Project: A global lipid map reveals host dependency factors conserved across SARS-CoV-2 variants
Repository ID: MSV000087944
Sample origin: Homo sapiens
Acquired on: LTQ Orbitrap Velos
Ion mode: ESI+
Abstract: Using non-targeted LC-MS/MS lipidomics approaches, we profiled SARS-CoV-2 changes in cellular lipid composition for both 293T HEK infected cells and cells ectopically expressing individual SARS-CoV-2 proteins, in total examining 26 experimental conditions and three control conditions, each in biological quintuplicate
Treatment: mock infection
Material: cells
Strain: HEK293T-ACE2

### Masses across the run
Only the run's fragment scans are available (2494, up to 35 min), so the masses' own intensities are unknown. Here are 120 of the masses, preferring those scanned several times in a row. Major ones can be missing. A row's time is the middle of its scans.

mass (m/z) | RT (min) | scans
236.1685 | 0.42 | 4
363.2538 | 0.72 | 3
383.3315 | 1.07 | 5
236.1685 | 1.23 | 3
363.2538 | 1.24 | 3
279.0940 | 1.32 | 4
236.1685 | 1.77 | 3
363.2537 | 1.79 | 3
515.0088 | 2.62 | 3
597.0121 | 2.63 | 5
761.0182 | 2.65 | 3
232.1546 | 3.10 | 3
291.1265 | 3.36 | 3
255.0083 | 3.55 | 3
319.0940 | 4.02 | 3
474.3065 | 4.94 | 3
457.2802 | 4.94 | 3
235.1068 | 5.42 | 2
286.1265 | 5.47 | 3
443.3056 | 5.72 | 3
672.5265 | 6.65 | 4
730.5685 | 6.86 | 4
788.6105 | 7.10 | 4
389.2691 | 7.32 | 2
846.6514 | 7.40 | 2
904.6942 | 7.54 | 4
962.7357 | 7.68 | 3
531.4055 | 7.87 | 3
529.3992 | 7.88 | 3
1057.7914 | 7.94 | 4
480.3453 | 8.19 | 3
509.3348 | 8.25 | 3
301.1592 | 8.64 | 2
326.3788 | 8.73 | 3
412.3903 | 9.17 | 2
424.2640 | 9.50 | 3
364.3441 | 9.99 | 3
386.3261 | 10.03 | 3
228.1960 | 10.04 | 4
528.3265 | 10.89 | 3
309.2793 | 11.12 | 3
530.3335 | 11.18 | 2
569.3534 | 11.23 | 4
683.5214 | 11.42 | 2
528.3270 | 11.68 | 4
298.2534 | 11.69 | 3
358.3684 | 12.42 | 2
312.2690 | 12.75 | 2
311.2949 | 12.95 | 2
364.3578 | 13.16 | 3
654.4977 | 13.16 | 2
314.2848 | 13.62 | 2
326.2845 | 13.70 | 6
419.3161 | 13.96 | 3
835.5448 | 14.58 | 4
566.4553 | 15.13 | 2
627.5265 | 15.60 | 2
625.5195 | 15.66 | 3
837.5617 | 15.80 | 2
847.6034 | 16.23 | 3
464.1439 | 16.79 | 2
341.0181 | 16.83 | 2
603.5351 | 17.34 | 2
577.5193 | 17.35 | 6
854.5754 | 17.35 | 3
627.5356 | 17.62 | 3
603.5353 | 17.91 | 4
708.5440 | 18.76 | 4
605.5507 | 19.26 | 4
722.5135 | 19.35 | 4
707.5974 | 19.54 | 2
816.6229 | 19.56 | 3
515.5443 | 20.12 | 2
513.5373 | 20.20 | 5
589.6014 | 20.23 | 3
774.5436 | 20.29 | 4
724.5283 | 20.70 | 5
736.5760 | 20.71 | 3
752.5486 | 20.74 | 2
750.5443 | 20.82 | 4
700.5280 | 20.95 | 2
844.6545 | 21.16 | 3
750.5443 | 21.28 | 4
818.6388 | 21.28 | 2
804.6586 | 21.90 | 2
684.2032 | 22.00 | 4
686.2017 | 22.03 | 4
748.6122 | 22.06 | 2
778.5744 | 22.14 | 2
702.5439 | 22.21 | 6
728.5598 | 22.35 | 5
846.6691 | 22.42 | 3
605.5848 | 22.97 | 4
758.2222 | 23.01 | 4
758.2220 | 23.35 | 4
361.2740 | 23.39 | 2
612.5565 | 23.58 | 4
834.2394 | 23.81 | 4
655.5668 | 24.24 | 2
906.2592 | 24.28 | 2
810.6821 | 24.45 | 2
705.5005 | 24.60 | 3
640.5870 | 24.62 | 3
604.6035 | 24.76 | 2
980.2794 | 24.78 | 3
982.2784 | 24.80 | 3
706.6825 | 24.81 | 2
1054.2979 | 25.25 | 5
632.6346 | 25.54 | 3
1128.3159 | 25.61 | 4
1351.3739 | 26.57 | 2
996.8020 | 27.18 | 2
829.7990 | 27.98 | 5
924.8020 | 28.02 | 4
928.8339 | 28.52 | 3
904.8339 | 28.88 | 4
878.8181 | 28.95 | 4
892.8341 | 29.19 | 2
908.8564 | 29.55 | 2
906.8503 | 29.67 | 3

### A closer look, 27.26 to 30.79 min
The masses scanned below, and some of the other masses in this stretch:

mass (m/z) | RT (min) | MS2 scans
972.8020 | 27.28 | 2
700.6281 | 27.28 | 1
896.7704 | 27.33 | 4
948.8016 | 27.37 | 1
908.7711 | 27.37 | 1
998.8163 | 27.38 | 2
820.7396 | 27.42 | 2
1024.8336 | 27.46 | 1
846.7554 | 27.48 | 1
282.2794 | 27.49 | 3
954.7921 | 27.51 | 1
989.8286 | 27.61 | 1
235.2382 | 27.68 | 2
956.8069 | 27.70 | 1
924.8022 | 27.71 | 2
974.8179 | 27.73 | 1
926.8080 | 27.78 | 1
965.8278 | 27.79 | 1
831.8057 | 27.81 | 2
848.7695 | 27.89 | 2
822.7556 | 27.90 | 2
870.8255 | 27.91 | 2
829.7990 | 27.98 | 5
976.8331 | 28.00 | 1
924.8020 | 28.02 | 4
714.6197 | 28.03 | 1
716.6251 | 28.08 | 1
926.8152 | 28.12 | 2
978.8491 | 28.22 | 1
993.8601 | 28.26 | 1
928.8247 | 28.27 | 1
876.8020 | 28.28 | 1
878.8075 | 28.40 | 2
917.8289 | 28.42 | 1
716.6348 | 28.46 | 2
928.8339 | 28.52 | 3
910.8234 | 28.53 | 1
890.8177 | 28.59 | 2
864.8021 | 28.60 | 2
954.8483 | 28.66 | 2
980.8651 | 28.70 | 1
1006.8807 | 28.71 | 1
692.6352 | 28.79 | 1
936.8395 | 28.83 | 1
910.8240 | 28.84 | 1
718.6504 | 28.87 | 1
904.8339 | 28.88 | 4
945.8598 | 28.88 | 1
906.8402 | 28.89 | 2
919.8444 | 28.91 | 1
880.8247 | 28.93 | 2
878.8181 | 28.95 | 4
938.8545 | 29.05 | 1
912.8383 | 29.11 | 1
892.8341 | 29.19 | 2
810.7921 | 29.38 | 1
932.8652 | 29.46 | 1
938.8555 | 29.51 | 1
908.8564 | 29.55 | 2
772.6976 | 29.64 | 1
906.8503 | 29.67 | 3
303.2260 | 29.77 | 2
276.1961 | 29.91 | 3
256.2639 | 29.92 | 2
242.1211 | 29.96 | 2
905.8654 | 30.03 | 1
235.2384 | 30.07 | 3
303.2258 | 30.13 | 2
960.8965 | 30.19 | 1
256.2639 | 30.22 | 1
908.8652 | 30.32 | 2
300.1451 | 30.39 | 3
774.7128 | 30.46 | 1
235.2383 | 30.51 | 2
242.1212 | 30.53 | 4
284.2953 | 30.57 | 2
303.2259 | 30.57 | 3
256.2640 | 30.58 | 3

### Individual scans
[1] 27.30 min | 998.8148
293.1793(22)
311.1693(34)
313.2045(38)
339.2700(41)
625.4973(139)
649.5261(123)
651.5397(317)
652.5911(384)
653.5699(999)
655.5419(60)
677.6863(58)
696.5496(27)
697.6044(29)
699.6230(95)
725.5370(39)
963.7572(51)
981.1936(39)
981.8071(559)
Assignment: Ion formula probably C65H108NO6+. This scan alone may not settle the call.

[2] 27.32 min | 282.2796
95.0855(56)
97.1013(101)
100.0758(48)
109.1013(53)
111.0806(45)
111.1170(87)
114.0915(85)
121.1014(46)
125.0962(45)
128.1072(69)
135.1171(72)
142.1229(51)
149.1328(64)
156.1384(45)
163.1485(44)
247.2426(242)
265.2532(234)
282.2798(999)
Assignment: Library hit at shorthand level: FA 18:1 amide | C18H35NO | [M+H]+.
Assigned peaks: 282.2798 = C18H36NO+ precursor; 265.2532 = C18H33O+ loss of NH3; 247.2426 = C18H31+ loss of H2O + NH3; 156.1384 = C9H18NO+; 149.1328 = C11H17+; 142.1229 = C8H16NO+; 135.1171 = C10H15+; 128.1072 = C7H14NO+; 125.0962 = C8H13O+; 121.1014 = C9H13+; 114.0915 = C6H12NO+; 111.1170 = C8H15+; 111.0806 = C7H11O+; 109.1013 = C8H13+; 100.0758 = C5H10NO+; 97.1013 = C7H13+; 95.0855 = C7H11+

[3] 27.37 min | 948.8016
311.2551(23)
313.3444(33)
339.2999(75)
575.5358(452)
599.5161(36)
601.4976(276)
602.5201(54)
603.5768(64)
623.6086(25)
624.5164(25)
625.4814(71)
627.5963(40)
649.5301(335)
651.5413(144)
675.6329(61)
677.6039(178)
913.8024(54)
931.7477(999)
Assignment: Ion formula probably C61H106NO6+.

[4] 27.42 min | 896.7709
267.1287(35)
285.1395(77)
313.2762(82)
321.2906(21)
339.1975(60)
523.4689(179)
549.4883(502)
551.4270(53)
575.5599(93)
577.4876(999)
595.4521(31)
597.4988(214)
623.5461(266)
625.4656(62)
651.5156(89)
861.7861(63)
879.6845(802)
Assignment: Composition C57H102NO6+; not identified further. (p = 0.99). Likely class: Glycerolipids.
Assigned peaks: 577.4876 = C39H63NO2+•; 549.4883 = C35H65O4+

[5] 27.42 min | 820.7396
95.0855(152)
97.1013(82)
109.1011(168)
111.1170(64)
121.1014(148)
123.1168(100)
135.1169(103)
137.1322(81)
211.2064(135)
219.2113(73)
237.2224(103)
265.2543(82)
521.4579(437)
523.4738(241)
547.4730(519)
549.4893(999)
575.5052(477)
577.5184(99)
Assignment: triacylglycerol; TG 48:2; C51H94O6; [M+NH4]+.
Assigned peaks: 577.5184 = C37H69O4+; 575.5052 = C37H67O4+; 549.4893 = C35H65O4+; 547.4730 = C35H63O4+; 523.4738 = C33H63O4+; 521.4579 = C33H61O4+; 237.2224 = C16H29O+; 219.2113 = C16H27+; 211.2064 = C14H27O+; 137.1322 = C10H17+; 135.1169 = C10H15+; 123.1168 = C9H15+; 121.1014 = C9H13+; 111.1170 = C8H15+; 109.1011 = C8H13+; 97.1013 = C7H13+; 95.0855 = C7H11+

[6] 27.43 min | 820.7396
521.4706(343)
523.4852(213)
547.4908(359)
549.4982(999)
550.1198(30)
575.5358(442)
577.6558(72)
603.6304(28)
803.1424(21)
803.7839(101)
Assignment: Composition C51H98NO6+; not identified further.

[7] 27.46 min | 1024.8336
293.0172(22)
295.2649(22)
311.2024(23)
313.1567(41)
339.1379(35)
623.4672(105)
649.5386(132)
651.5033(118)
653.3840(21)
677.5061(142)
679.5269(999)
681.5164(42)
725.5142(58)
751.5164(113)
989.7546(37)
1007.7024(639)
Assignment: Ion formula probably C67H110NO6+.

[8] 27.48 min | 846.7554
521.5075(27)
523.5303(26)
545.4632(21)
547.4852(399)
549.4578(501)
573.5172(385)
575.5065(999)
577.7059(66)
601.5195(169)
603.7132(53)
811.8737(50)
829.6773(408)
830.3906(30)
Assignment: Composition C53H100NO6+; not identified further.

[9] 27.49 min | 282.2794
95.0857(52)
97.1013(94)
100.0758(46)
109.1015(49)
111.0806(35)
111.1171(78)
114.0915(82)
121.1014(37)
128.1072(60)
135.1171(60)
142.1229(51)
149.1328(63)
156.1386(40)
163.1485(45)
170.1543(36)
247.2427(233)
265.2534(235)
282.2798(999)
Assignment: Lipid FA 18:1 amide (C18H35NO, [M+H]+), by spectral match. (fatty acid amide).
Assigned peaks: 282.2798 = C18H36NO+ precursor; 265.2534 = C18H33O+ loss of NH3; 247.2427 = C18H31+ loss of H2O + NH3; 170.1543 = C10H20NO+; 156.1386 = C9H18NO+; 149.1328 = C11H17+; 142.1229 = C8H16NO+; 135.1171 = C10H15+; 128.1072 = C7H14NO+; 121.1014 = C9H13+; 114.0915 = C6H12NO+; 111.1171 = C8H15+; 111.0806 = C7H11O+; 109.1015 = C8H13+; 100.0758 = C5H10NO+; 97.1013 = C7H13+; 95.0857 = C7H11+

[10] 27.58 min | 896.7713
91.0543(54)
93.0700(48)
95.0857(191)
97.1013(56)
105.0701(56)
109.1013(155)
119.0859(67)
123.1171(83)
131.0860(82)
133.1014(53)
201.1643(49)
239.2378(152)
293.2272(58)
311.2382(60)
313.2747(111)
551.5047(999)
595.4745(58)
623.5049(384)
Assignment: [M+NH4]+ of TG 54:6, C57H98O6 (rule-based lipid annotation).
Assigned peaks: 623.5049 = C41H67O4+; 595.4745 = C39H63O4+; 551.5047 = C35H67O4+; 313.2747 = C19H37O3+; 311.2382 = C22H31O+; 293.2272 = C22H29+; 239.2378 = C16H31O+; 201.1643 = C15H21+; 133.1014 = C10H13+; 131.0860 = C10H11+; 123.1171 = C9H15+; 119.0859 = C9H11+; 109.1013 = C8H13+; 105.0701 = C8H9+; 97.1013 = C7H13+; 95.0857 = C7H11+; 93.0700 = C7H9+; 91.0543 = C7H7+

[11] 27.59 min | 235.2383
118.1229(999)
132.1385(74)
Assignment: Composition C12H31N2O2+; not identified further. (p = 0.97).
Assigned peaks: 132.1385 = C7H18NO+; 118.1229 = C6H16NO+

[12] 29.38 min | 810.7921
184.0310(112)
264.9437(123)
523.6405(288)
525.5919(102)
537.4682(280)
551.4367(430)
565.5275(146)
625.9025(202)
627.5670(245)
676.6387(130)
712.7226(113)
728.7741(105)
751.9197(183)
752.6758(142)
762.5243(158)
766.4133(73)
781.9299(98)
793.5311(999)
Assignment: Ion formula probably C51H104NO5+. Some main peaks are unassigned, so the spectrum may be mixed.

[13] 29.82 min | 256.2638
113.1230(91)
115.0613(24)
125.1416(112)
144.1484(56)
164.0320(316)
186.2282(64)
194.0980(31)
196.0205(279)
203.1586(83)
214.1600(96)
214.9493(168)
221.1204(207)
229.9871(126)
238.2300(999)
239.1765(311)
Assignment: Composition C16H34NO+; not identified further. Some main peaks are unassigned, so the spectrum may be mixed.

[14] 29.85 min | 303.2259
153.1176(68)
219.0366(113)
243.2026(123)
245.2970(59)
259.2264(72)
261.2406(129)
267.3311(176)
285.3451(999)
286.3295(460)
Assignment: Ion formula probably C13H32N2NaO4+. This ion alone may not settle the call. Some main peaks are unassigned, so the spectrum may be mixed.

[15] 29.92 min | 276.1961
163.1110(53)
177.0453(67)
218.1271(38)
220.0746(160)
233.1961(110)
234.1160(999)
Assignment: Ion formula probably C17H26NO2+. Some main peaks are unassigned, so the spectrum may be mixed.

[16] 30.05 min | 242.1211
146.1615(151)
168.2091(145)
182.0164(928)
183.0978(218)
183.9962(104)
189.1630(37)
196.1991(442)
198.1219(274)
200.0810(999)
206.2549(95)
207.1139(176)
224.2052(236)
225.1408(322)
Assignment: Ion formula probably C12H20NO2S+. This scan alone may not settle the call. Some main peaks are unassigned, so the spectrum may be mixed.

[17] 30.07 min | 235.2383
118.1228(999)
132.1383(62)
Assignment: Ion formula probably C12H31N2O2+. (p = 0.76).
Assigned peaks: 132.1383 = C7H18NO+; 118.1228 = C6H16NO+

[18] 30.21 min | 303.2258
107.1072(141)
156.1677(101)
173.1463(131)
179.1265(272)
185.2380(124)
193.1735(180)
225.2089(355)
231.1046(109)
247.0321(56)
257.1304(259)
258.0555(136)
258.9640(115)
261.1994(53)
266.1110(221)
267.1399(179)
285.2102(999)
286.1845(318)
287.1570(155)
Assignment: Ion formula probably C13H32N2NaO4+. This ion alone may not settle the call. Some main peaks are unassigned, so the spectrum may be mixed.

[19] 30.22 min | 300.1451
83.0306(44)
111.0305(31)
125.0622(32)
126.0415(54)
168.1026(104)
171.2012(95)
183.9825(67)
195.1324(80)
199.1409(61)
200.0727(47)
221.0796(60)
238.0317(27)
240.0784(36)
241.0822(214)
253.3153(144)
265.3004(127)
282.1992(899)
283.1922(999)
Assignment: Precursor loses C5H8O4 to 168.1026. Small ions: 168.1026 C9H14NO2+.

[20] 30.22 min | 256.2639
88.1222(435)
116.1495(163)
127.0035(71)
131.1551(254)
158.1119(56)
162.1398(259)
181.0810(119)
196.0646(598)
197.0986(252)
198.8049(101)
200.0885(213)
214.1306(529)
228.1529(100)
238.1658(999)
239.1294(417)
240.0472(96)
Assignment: Ion formula probably C16H34NO+. This scan alone may not settle the call. Some main peaks are unassigned, so the spectrum may be mixed.

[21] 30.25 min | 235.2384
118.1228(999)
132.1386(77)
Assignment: Ion formula probably C12H31N2O2+. (p = 0.81).
Assigned peaks: 132.1386 = C7H18NO+; 118.1228 = C6H16NO+

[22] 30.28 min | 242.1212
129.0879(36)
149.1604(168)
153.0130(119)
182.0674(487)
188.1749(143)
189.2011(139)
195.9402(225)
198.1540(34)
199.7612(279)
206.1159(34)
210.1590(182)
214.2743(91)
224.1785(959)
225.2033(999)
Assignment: Ion formula probably C12H20NO2S+. This scan alone may not settle the call. Some main peaks are unassigned, so the spectrum may be mixed.

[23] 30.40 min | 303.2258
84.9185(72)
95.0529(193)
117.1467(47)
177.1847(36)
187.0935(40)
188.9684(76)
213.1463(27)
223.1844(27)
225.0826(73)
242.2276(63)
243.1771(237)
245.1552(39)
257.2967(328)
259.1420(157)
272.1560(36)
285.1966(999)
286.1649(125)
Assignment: Ion formula probably C13H32N2NaO4+. This ion alone may not settle the call. Some main peaks are unassigned, so the spectrum may be mixed.

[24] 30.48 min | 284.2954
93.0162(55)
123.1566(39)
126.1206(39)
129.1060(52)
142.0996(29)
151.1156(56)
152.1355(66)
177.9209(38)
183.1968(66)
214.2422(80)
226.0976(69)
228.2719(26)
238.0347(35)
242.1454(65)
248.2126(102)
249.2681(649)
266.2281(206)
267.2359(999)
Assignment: Ion formula probably C18H38NO+. Some main peaks are unassigned, so the spectrum may be mixed.

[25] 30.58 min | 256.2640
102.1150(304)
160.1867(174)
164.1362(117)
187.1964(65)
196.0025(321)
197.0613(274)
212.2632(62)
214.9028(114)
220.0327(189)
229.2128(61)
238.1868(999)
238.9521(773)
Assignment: Ion formula probably C16H34NO+. This scan alone may not settle the call. Some main peaks are unassigned, so the spectrum may be mixed.

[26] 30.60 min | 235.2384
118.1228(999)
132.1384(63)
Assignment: Ion formula probably C12H31N2O2+. (p = 0.65).
Assigned peaks: 132.1384 = C7H18NO+; 118.1228 = C6H16NO+

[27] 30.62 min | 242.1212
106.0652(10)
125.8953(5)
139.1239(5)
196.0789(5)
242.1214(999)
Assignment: Ion formula probably C12H20NO2S+. (p = 0.61). Likely class: Benzene and substituted derivatives.
Assigned peaks: 242.1214 = C12H20NO2S+ precursor; 196.0789 = C10H14NOS+ loss of C2H6O; 106.0652 = C7H8N+

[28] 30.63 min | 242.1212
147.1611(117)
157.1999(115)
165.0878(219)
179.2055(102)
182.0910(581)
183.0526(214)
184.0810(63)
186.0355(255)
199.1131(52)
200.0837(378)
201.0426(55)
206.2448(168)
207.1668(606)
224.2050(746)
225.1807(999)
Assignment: Ion formula probably C12H20NO2S+. This scan alone may not settle the call. Some main peaks are unassigned, so the spectrum may be mixed.

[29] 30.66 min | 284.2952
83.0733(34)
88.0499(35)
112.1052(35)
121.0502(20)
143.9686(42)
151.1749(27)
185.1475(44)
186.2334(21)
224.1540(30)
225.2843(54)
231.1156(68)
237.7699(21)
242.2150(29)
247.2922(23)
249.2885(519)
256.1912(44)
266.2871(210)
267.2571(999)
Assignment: Composition C18H38NO+; not identified further.

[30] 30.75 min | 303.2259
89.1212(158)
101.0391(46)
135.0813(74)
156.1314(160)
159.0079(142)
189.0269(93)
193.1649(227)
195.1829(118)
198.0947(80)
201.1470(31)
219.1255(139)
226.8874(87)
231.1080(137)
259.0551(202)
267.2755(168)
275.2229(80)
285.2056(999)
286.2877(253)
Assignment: Ion formula probably C13H32N2NaO4+. This ion alone may not settle the call. Some main peaks are unassigned, so the spectrum may be mixed.

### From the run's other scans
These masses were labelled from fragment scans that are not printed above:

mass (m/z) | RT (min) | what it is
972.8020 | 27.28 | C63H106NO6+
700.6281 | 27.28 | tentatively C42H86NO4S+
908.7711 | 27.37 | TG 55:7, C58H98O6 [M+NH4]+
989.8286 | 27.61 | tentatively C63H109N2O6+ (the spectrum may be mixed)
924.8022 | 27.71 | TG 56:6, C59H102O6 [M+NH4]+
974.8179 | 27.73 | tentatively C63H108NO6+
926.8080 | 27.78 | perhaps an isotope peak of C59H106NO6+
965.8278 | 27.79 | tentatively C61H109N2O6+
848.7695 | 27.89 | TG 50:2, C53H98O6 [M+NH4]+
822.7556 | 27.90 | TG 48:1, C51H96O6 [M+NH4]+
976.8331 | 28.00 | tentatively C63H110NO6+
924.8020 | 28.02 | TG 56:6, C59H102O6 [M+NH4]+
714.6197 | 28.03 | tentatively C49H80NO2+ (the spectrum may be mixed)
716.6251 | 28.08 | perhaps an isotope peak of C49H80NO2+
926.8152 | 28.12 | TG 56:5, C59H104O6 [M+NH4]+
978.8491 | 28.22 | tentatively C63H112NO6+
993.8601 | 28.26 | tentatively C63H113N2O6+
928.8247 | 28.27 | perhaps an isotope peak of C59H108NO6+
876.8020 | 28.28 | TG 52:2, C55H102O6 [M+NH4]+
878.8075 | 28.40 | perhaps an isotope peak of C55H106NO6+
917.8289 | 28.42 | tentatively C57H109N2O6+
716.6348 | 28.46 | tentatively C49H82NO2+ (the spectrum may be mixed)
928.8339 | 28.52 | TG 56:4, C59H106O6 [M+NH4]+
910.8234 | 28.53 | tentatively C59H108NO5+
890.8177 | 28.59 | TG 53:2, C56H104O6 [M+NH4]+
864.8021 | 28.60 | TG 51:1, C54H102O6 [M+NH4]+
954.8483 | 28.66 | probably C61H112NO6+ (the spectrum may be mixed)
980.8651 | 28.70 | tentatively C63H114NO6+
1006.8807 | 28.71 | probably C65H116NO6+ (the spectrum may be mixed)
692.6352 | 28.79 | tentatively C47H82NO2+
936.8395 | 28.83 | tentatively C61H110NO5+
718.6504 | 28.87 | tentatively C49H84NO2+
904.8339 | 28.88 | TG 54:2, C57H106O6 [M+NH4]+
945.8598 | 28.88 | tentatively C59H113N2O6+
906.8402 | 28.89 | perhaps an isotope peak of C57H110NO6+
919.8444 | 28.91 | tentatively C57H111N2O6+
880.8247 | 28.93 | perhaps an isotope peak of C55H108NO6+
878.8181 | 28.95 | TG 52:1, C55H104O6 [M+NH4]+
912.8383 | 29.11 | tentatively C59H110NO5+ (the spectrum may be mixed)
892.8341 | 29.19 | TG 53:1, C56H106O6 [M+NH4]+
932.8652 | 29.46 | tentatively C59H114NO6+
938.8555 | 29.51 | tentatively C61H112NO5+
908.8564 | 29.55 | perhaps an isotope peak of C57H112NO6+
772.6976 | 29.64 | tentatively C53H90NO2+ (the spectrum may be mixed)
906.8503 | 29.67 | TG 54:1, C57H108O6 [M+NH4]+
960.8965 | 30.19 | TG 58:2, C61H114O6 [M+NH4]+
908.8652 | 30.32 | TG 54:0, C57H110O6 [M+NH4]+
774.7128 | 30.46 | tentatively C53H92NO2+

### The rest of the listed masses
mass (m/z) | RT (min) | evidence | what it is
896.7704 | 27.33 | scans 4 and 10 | TG 54:6, C57H98O6 [M+NH4]+
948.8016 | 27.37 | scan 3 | tentatively C61H106NO6+
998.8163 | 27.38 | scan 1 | tentatively C65H108NO6+
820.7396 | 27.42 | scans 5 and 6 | TG 48:2, C51H94O6 [M+NH4]+
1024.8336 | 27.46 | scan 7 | tentatively C67H110NO6+
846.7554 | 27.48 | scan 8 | probably C53H100NO6+
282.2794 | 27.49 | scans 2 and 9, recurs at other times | putatively FA 18:1 amide, C18H35NO [M+H]+, usually a lab contaminant (perhaps background, or a peak's tail)
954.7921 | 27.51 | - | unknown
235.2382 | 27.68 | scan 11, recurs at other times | C12H31N2O2+ (perhaps background, or a peak's tail)
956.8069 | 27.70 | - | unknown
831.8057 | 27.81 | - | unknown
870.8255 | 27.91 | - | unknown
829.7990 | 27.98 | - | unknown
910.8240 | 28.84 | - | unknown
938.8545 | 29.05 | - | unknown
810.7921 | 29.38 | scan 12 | tentatively C51H104NO5+ (the spectrum may be mixed)
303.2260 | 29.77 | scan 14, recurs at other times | tentatively C13H32N2NaO4+ (the spectrum may be mixed) (perhaps background, or a peak's tail)
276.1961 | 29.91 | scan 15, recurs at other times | tentatively C17H26NO2+ (the spectrum may be mixed) (perhaps background, or a peak's tail)
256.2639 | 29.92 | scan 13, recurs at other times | probably C16H34NO+ (the spectrum may be mixed) (perhaps background, or a peak's tail)
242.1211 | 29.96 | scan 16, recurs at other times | tentatively C12H20NO2S+ (the spectrum may be mixed) (perhaps background, or a peak's tail)
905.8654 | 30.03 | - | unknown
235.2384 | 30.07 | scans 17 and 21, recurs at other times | tentatively C12H31N2O2+ (perhaps background, or a peak's tail)
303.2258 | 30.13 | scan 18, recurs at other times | tentatively C13H32N2NaO4+ (the spectrum may be mixed) (perhaps background, or a peak's tail)
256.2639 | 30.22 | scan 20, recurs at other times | tentatively C16H34NO+ (the spectrum may be mixed) (perhaps background, or a peak's tail)
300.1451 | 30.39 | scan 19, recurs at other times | unknown (perhaps background, or a peak's tail)
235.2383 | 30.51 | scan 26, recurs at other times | tentatively C12H31N2O2+ (perhaps background, or a peak's tail)
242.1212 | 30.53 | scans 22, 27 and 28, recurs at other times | tentatively C12H20NO2S+ (the spectrum may be mixed) (perhaps background, or a peak's tail)
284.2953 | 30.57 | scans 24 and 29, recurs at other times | tentatively C18H38NO+ (the spectrum may be mixed) (perhaps background, or a peak's tail)
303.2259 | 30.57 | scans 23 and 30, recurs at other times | tentatively C13H32N2NaO4+ (the spectrum may be mixed) (perhaps background, or a peak's tail)
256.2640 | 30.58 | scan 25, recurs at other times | tentatively C16H34NO+ (the spectrum may be mixed) (perhaps background, or a peak's tail)